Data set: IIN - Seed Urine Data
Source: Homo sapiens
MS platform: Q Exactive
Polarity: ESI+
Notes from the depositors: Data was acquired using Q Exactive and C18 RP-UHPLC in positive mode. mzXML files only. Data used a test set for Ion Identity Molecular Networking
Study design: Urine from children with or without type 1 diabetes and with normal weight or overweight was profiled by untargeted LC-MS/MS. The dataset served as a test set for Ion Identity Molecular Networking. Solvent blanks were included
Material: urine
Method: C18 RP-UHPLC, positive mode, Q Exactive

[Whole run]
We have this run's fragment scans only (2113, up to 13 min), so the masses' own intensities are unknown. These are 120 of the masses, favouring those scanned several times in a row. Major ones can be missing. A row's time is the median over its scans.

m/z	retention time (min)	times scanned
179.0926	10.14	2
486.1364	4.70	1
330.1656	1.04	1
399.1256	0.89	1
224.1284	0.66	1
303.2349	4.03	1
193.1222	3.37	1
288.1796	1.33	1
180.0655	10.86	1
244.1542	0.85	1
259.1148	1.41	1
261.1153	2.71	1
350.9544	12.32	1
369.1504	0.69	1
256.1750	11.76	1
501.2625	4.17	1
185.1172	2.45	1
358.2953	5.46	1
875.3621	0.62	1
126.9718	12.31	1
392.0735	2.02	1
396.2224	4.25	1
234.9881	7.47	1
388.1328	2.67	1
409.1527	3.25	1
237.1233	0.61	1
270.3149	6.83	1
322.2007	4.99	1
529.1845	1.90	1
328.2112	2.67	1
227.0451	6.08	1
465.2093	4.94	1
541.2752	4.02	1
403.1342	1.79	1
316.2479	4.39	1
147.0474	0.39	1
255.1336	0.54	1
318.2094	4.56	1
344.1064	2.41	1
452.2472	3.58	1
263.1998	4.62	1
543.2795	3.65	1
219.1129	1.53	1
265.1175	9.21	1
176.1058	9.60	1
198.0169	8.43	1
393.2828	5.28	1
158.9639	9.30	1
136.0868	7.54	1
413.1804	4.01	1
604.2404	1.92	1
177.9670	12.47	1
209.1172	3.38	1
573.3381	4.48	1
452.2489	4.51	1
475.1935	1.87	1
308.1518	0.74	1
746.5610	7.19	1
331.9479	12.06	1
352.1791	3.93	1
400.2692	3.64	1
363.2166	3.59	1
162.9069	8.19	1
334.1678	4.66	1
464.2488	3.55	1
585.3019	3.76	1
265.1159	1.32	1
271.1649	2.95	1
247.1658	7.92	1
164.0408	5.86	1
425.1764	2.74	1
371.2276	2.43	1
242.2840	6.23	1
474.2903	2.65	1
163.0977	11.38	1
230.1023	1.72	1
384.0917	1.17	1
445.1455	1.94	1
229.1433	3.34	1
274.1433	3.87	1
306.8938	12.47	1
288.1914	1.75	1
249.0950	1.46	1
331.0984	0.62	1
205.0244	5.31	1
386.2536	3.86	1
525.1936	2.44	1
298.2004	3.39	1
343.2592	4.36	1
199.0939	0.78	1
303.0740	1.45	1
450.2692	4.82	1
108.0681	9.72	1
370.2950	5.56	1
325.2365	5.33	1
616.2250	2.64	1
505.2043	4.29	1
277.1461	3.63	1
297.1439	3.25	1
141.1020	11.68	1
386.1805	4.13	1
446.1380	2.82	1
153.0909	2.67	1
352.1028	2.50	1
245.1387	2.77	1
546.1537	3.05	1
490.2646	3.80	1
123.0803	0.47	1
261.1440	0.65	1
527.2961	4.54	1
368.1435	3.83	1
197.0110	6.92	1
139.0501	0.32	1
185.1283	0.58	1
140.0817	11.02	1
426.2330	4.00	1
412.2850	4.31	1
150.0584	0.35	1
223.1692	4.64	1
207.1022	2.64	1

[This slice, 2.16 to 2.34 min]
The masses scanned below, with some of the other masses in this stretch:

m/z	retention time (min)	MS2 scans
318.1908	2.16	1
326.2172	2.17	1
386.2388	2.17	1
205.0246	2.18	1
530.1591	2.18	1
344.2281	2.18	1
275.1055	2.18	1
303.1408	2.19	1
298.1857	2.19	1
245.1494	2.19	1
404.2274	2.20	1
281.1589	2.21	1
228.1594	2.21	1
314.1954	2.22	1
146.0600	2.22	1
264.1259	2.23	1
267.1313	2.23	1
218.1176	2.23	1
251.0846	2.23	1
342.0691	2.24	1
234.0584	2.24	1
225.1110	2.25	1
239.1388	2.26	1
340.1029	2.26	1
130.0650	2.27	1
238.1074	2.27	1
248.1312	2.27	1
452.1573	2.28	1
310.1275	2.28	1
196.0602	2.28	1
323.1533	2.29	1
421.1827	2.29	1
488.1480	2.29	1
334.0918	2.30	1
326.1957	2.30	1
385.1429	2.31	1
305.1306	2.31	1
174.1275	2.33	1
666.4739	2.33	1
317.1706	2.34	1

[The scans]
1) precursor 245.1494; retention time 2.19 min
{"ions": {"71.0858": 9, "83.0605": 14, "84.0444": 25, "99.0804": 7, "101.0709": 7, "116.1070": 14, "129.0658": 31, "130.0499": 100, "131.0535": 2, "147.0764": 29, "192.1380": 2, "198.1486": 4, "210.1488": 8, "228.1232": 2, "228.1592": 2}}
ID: Level 2: C11H20N2O4 | [M+H]+ | C(=O)(O)C(CCC(N)=O)NC(=O)CCCCC.
Fragment ions:
228.1232 C11H18NO4+ loss of NH3
147.0764 C5H11N2O3+ from *NC(CCC(N)=O)C(=O)O
130.0499 C5H8NO3+ from *C(CCC(N)=O)C(=O)O
129.0658 C5H9N2O2+
116.1070 C6H14NO+ from *NC(=O)CCCCC
101.0709 C4H9N2O+
99.0804 C6H11O+ from *C(=O)CCCCC
84.0444 C4H6NO+
83.0605 C4H7N2+
71.0858 C5H11+ from *CCCCC

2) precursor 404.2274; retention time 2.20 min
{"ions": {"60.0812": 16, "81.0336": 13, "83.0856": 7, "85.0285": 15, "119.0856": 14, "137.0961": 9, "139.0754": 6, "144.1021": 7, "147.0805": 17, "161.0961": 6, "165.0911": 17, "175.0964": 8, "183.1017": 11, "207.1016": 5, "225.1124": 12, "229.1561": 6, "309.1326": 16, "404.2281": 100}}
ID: Tentative composition C19H34NO8+. A better scan would help confirm this. (p = 0.89).
Fragment ions:
404.2281 precursor
309.1326 C16H21O6+
225.1124 C12H17O4+
207.1016 C12H15O3+
183.1017 C10H15O3+
175.0964 C8H15O4+
165.0911 C10H13O2+
161.0961 C11H13O+
147.0805 C10H11O+
139.0754 C8H11O2+
137.0961 C9H13O+
119.0856 C9H11+
85.0285 C4H5O2+
83.0856 C6H11+
81.0336 C5H5O+

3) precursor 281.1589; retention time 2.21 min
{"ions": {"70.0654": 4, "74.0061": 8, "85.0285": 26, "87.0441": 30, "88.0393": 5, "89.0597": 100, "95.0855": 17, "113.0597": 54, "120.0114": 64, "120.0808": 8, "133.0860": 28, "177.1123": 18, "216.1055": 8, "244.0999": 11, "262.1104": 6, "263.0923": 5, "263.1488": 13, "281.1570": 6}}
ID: Likely formula C12H24O7 ([M+H]+, ion C12H25O7+). (p = 0.81).
Fragment ions:
281.1570 precursor
263.1488 C12H23O6+ loss of H2O
177.1123 C8H17O4+
133.0860 C6H13O3+
113.0597 C6H9O2+
95.0855 C7H11+
89.0597 C4H9O2+
87.0441 C4H7O2+
85.0285 C4H5O2+
Candidates for C12H24O7 [M+H]+, with the chance of each:
OCCOC=COCCOCCOCCOCCO: 11%
1,4,7,10,13,16-hexaoxacyclooctadecan-2-ol, OC1COCCOCCOCCOCCOCCO1: 5%
none of these: 84%

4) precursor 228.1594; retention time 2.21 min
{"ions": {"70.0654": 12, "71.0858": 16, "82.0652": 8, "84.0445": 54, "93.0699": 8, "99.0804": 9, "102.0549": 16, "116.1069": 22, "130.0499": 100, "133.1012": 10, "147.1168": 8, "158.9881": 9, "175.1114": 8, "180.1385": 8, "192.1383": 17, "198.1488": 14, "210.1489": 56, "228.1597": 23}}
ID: Composition C12H22NO3+; not identified further. (p = 1.00).
Fragment ions:
228.1597 precursor
210.1489 C12H20NO2+ loss of H2O
198.1488 C11H20NO2+ loss of CH2O
192.1383 C12H18NO+ loss of 2 H2O
180.1385 C11H18NO+ loss of CH4O2
175.1114 C12H15O+ loss of 2 H2O + NH3
147.1168 C11H15+
133.1012 C10H13+
130.0499 C5H8NO3+ loss of C7H14
116.1069 C6H14NO+
102.0549 C4H8NO2+
99.0804 C6H11O+
93.0699 C7H9+
84.0445 C4H6NO+
82.0652 C5H8N+
71.0858 C5H11+
70.0654 C4H8N+

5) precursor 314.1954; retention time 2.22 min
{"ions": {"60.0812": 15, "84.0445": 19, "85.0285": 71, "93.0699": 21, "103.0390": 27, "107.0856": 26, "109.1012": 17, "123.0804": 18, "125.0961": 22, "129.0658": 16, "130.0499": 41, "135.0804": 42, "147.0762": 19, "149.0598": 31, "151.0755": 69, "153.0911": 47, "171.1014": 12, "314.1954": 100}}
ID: [M+H]+ of CAR 9:2;O, C16H27NO5 (rule-based lipid annotation).
Fragment ions:
314.1954 precursor
171.1014 C9H15O3+
153.0911 C9H13O2+
151.0755 C9H11O2+
149.0598 C9H9O2+
135.0804 C9H11O+
130.0499 C5H8NO3+
125.0961 C8H13O+
123.0804 C8H11O+
109.1012 C8H13+
107.0856 C8H11+
103.0390 C4H7O3+
93.0699 C7H9+
85.0285 C4H5O2+
84.0445 C4H6NO+
60.0812 C3H10N+

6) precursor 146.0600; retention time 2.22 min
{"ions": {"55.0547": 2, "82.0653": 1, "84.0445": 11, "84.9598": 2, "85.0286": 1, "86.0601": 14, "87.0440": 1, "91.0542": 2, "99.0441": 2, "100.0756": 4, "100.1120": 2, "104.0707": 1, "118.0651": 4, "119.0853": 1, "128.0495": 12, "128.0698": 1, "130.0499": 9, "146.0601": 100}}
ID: Composition C9H8NO+; not identified further.

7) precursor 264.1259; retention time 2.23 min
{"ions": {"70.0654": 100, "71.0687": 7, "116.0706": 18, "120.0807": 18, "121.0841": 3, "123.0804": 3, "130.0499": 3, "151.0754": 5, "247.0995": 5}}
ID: Candidate ion formulas, none certain: C11H22NO4S+, score 0.80; C14H19ClN3+, score 0.19. Top candidate: [M+H]+ of C11H21NO4S. Assuming C11H22NO4S+: fragments: 247.0995 C11H19O4S+, 151.0754 C9H11O2+, 120.0807 C8H10N+, 116.0706 C5H10NO2+, 70.0654 C4H8N+. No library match.

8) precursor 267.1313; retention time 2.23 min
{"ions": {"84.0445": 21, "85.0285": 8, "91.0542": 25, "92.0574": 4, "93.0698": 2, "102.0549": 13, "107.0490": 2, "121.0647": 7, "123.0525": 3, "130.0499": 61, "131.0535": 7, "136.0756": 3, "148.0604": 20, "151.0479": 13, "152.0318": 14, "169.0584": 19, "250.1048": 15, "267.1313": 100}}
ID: Elutes with scan 1, and together they fit one molecule, C11H20N2O4, as [M+H]+ there and [M+Na]+ here. So this ion is probably C11H20N2NaO4+.
Fragment ions:
267.1313 precursor
250.1048 C11H17NNaO4+ loss of NH3
169.0584 C5H10N2NaO3+ loss of C6H10O
152.0318 C5H7NNaO3+
151.0479 C5H8N2NaO2+
148.0604 C5H10NO4+
136.0756 C8H10NO+
130.0499 C5H8NO3+
123.0525 C4H8N2NaO+
121.0647 C8H9O+
102.0549 C4H8NO2+
91.0542 C7H7+
85.0285 C4H5O2+
84.0445 C4H6NO+
Candidates for C11H20N2O4 [M+Na]+, with the chance of each:
hexanoylglutamine, CCCCCC(=O)NC(CCC(N)=O)C(=O)O: 11%
isocaproylglutamine, CC(C)CCC(=O)NC(CCC(N)=O)C(=O)O: 5%
none of these: 84%

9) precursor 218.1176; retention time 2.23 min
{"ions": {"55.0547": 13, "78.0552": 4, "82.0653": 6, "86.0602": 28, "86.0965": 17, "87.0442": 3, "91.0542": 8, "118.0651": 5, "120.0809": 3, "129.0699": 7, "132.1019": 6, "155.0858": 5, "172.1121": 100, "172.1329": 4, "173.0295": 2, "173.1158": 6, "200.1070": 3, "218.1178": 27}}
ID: Likely formula C13H15NO2 ([M+H]+, ion C13H16NO2+). (p = 0.84).
Fragment ions:
218.1178 precursor
172.1121 C12H14N+ loss of CH2O2
155.0858 C12H11+ loss of CH5NO2
129.0699 C10H9+ loss of C3H7NO2
118.0651 C8H8N+
91.0542 C7H7+
86.0965 C5H12N+
86.0602 C4H8NO+
82.0653 C5H8N+
55.0547 C4H7+

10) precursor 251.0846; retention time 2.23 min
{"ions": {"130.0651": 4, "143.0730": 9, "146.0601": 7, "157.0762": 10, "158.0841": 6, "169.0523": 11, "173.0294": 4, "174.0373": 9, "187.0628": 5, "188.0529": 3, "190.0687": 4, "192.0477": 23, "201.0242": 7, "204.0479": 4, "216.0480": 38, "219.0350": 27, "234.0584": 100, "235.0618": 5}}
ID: Likely formula C12H14N2O2S ([M+H]+, ion C12H15N2O2S+). (p = 1.00).
Fragment ions:
234.0584 C12H12NO2S+ loss of NH3
219.0350 C11H9NO2S+•
216.0480 C12H10NOS+ loss of H2O + NH3
192.0477 C10H10NOS+ loss of C2H5NO
190.0687 C11H12NS+ loss of CH3NO2
174.0373 C10H8NS+ loss of C2H7NO2
169.0523 C11H7NO+•
157.0762 C10H9N2+ loss of C2H6O2S
146.0601 C9H8NO+
130.0651 C9H8N+
Candidates for C12H14N2O2S [M+H]+, with the chance of each:
CSc1[nH]c2ccccc2c1CC(N)C(=O)O (in silico): 18%
none of these: 82%

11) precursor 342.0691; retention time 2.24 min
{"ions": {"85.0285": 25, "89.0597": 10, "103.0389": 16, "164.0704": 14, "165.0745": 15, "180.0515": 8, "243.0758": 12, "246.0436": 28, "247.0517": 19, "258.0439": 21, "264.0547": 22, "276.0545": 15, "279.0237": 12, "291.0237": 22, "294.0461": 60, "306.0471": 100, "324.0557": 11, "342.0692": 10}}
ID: Reads as calcium adduct ion (CaC13H20NO5S+). (p = 0.55)

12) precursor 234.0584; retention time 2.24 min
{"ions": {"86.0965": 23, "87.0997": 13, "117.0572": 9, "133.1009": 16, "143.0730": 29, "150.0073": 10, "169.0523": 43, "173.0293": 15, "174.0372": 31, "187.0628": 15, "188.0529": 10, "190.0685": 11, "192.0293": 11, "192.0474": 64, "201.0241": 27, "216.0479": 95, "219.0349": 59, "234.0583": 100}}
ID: Elutes with scan 10, and the two masses fit one molecule, C12H14N2O2S, as [M+H]+ there and [M+H-NH3]+ here. That would make the ion C12H12NO2S+.
Fragment ions:
234.0583 precursor
219.0349 C11H9NO2S+•
216.0479 C12H10NOS+ loss of H2O
201.0241 C11H7NOS+•
192.0474 C10H10NOS+ loss of C2H2O
190.0685 C11H12NS+ loss of CO2
188.0529 C11H10NS+ loss of CH2O2
187.0628 C11H9NO2+•
174.0372 C10H8NS+ loss of C2H4O2
173.0293 C10H7NS+•
169.0523 C11H7NO+•
143.0730 C10H9N+•

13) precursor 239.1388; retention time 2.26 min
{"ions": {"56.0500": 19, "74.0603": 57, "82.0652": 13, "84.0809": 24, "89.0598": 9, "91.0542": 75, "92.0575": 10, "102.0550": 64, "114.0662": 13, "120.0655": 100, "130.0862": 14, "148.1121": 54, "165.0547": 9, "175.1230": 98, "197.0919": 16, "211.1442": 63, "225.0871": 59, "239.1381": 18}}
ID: Tentative composition C12H19N2O3+. (p = 0.63).
Fragment ions:
239.1381 precursor
211.1442 C11H19N2O2+ loss of CO
197.0919 C9H13N2O3+ loss of C3H6
175.1230 C11H15N2+ loss of CH2O2 + H2O
165.0547 C9H9O3+ loss of C3H10N2
148.1121 C10H14N+ loss of C2H5NO3
130.0862 C6H12NO2+
120.0655 C4H10NO3+
102.0550 C4H8NO2+
91.0542 C7H7+
84.0809 C5H10N+
82.0652 C5H8N+
74.0603 C3H8NO+
56.0500 C3H6N+

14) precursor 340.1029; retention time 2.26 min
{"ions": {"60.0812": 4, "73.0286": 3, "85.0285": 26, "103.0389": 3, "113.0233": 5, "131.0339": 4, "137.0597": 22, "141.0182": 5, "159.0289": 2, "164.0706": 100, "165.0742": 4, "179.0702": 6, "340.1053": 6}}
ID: Composition C15H18NO8+; not identified further. (p = 1.00).
Fragment ions:
340.1053 precursor
179.0702 C10H11O3+
164.0706 C9H10NO2+
141.0182 C6H5O4+
137.0597 C8H9O2+
113.0233 C5H5O3+
85.0285 C4H5O2+

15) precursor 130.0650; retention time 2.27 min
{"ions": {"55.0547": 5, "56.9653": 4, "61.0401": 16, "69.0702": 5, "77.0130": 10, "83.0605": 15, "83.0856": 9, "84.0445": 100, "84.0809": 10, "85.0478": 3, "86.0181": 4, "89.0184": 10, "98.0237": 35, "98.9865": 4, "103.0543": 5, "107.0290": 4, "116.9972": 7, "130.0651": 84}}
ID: Tentative composition C9H8N+. Possibly formed in the source. Much of the strong signal is not assigned to this ion.

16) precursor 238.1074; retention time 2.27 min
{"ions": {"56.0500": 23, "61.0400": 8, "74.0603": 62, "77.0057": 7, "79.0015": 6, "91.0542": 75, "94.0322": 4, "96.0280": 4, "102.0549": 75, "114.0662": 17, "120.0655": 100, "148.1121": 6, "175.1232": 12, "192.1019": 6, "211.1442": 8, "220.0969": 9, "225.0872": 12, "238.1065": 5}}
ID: C12H15NO4, [M+H]+, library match (level 2). SMILES C(NC(=O)Cc1ccccc1)(C(=O)O)C(C)O.
Fragment ions:
238.1065 precursor
220.0969 C12H14NO3+ loss of H2O
192.1019 C11H14NO2+ loss of CH2O2
120.0655 C4H10NO3+ from *NC(C(=O)O)C(C)O
102.0549 C4H8NO2+
91.0542 C7H7+ benzyl/tropylium
74.0603 C3H8NO+
56.0500 C3H6N+

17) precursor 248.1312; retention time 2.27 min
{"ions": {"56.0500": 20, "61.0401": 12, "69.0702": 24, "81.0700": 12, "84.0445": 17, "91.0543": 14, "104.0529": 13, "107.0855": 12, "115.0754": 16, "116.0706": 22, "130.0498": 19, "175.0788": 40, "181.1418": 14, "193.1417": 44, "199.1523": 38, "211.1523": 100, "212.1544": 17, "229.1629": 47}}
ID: By mass alone: 130.0498 C5H8NO3+, 116.0706 C5H10NO2+, 115.0754 C6H11O2+, 84.0445 C4H6NO+, 81.0700 C6H9+, 69.0702 C5H9+, 56.0500 C3H6N+. No formula scored well. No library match.

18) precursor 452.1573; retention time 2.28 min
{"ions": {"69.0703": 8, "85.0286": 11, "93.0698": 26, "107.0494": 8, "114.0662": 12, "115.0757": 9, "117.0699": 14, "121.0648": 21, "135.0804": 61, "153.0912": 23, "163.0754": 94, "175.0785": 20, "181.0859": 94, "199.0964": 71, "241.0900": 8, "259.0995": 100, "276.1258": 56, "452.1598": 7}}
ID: Tentative composition C18H30NO10S+. (p = 0.63).
Fragment ions:
452.1598 precursor
276.1258 C12H22NO4S+
259.0995 C12H19O4S+
241.0900 C12H17O3S+
199.0964 C10H15O4+
181.0859 C10H13O3+
175.0785 C8H15O2S+
163.0754 C10H11O2+
153.0912 C9H13O2+
135.0804 C9H11O+
121.0648 C8H9O+
117.0699 C9H9+
115.0757 C6H11O2+
107.0494 C7H7O+
93.0698 C7H9+
85.0286 C4H5O2+
69.0703 C5H9+

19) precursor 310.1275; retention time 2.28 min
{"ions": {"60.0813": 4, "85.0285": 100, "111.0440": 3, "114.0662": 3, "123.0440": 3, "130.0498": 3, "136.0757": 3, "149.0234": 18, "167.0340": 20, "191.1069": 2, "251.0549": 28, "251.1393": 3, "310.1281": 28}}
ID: Composition C15H20NO6+; not identified further. (p = 0.94).
Fragment ions:
310.1281 precursor
251.0549 C12H11O6+ loss of C3H9N
167.0340 C8H7O4+
149.0234 C8H5O3+
85.0285 C4H5O2+

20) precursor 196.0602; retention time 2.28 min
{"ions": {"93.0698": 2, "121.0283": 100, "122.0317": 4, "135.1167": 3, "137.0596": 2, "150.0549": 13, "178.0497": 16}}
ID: Likely formula C9H9NO4 ([M+H]+, ion C9H10NO4+). A better scan would help confirm this. (p = 0.91).
Fragment ions:
178.0497 C9H8NO3+ loss of H2O
150.0549 C8H8NO2+ loss of CH2O2
121.0283 C7H5O2+ loss of C2H5NO2

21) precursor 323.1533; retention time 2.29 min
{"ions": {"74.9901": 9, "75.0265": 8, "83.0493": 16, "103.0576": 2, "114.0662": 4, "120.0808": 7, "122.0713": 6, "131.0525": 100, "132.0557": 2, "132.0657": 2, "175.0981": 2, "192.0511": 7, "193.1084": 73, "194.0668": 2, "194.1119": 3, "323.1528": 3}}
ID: By mass alone: 122.0713 C6H8N3+, 120.0808 C8H10N+, 83.0493 C5H7O+. Candidate ion formulas, none certain: C15H23N4O2S+, score 0.26. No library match.

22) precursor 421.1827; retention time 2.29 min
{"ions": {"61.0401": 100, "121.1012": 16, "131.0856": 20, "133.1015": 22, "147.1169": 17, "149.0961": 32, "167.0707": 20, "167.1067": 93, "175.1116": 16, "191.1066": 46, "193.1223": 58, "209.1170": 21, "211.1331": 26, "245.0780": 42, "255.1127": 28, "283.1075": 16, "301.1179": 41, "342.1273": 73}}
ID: By mass alone: 167.0707 C9H11O3+, 149.0961 C10H13O+, 147.1169 C11H15+, 133.1015 C10H13+, 131.0856 C10H11+, 121.1012 C9H13+. No formula scored well. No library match.

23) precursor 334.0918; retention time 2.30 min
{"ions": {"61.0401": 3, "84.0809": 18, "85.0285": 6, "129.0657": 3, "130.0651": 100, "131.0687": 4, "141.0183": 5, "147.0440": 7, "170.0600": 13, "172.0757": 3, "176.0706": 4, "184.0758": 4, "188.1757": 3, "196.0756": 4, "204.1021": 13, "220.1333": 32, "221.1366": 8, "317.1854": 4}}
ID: Composition C16H16NO7+; not identified further. (p = 0.98).
Fragment ions:
204.1021 C12H14NO2+
196.0756 C13H10NO+
184.0758 C12H10NO+
176.0706 C10H10NO2+
170.0600 C11H8NO+
147.0440 C9H7O2+
141.0183 C6H5O4+
130.0651 C9H8N+
85.0285 C4H5O2+
84.0809 C5H10N+
Candidates for C16H17NO8 [M+H-H2O]+, with the chance of each:
Indolylacetylglucuronide, O=C(Cc1c[nH]c2ccccc12)OC1OC(C(=O)O)C(O)C(O)C1O: 20%
none of these: 80%

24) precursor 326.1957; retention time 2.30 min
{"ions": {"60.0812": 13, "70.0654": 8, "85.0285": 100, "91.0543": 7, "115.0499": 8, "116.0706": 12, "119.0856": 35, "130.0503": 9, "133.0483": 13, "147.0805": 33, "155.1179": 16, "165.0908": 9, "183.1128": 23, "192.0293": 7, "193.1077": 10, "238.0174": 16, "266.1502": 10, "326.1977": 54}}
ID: Lipid: CAR 10:3;O (C17H27NO5, [M+H]+). The places of the oxygens and of any double bond are not determined.
Fragment ions:
326.1977 precursor
266.1502 C15H22O4+•
193.1077 C8H17O5+
165.0908 C10H13O2+
147.0805 C10H11O+
130.0503 C5H8NO3+
119.0856 C9H11+
116.0706 C5H10NO2+
91.0543 C7H7+
85.0285 C4H5O2+
70.0654 C4H8N+
60.0812 C3H10N+

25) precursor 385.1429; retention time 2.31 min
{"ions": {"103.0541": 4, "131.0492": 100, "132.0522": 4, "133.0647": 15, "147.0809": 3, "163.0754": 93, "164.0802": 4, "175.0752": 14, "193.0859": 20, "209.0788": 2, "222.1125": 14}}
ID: Candidate ion formulas, none certain: C17H25N2O6S+, score 0.74. Top candidate: [M+H]+ of C17H24N2O6S. Assuming C17H25N2O6S+: fragment formulas: 222.1125 C12H16NO3+, 193.0859 C11H13O3+, 175.0752 C11H11O2+, 163.0754 C10H11O2+, 133.0647 C9H9O+, 131.0492 C9H7O+. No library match.

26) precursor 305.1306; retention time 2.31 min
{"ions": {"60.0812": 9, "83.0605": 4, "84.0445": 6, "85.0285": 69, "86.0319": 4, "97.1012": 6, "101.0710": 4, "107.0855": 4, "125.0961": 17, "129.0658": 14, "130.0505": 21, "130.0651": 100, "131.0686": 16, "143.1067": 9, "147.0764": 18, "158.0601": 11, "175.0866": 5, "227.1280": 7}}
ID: By mass alone: 147.0764 C5H11N2O3+, 130.0651 C9H8N+, 129.0658 C5H9N2O2+, 125.0961 C8H13O+, 97.1012 C7H13+, 85.0285 C4H5O2+, 84.0445 C4H6NO+, 60.0812 C3H10N+. No formula scored well. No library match.

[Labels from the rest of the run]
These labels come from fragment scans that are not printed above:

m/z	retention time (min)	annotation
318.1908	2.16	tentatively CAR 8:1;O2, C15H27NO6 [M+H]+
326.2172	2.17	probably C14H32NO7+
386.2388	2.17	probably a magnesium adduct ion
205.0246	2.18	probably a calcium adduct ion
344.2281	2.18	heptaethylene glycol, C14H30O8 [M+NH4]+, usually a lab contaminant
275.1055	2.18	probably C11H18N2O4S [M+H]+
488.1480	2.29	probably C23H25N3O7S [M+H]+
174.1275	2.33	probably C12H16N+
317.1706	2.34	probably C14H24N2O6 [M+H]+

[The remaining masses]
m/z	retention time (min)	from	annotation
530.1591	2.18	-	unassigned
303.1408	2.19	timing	probably [M+Na]+ of the molecule that gives 281.1589 (C12H24O7)
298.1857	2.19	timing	probably [M+NH4]+ of the molecule that gives 281.1589 (C12H24O7)
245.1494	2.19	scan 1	putatively CCCCCC(=O)NC(CCC(N)=O)C(=O)O, C11H20N2O4 [M+H]+
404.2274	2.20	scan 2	tentatively C19H34NO8+
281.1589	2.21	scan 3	probably C12H24O7 [M+H]+
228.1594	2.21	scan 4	C12H22NO3+
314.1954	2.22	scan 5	CAR 9:2;O, C16H27NO5 [M+H]+
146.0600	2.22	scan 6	probably C9H8NO+
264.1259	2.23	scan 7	unassigned
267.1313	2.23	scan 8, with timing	probably [M+Na]+ of the molecule that gives 245.1494 (putatively CCCCCC(=O)NC(CCC(N)=O)C(=O)O)
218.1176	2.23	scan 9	probably C13H15NO2 [M+H]+
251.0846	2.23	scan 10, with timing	probably [M+NH4]+ of the molecule that gives 234.0584 (C12H11NO2S)
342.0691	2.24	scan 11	probably a calcium adduct ion
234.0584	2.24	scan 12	probably C12H11NO2S [M+H]+
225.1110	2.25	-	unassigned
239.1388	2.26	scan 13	tentatively C12H19N2O3+
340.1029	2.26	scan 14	C15H18NO8+
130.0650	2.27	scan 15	tentatively C9H8N+ (the spectrum may be mixed)
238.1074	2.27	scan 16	putatively CC(O)C(NC(=O)Cc1ccccc1)C(=O)O, C12H15NO4 [M+H]+
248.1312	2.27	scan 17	unassigned
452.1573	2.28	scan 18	tentatively C18H30NO10S+
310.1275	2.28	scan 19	C15H20NO6+
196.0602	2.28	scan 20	probably C9H9NO4 [M+H]+
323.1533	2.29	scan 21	unassigned
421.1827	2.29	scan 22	unassigned
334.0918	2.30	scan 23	C16H16NO7+
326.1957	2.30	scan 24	CAR 10:3;O, C17H27NO5 [M+H]+
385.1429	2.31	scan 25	unassigned
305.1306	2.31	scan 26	unassigned
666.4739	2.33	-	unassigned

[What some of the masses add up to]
- At 2.19 min, 2 masses probably come from one molecule, putatively CCCCCC(=O)NC(CCC(N)=O)C(=O)O (C11H20N2O4): 245.1494 [M+H]+ and 267.1313 [M+Na]+.
- At 2.21 min, 3 masses probably come from one molecule, C12H24O7: 281.1589 [M+H]+, 303.1408 [M+Na]+ and 298.1857 [M+NH4]+.
- At 2.24 min, 2 masses probably come from one molecule, C12H11NO2S: 234.0584 [M+H]+ and 251.0846 [M+NH4]+.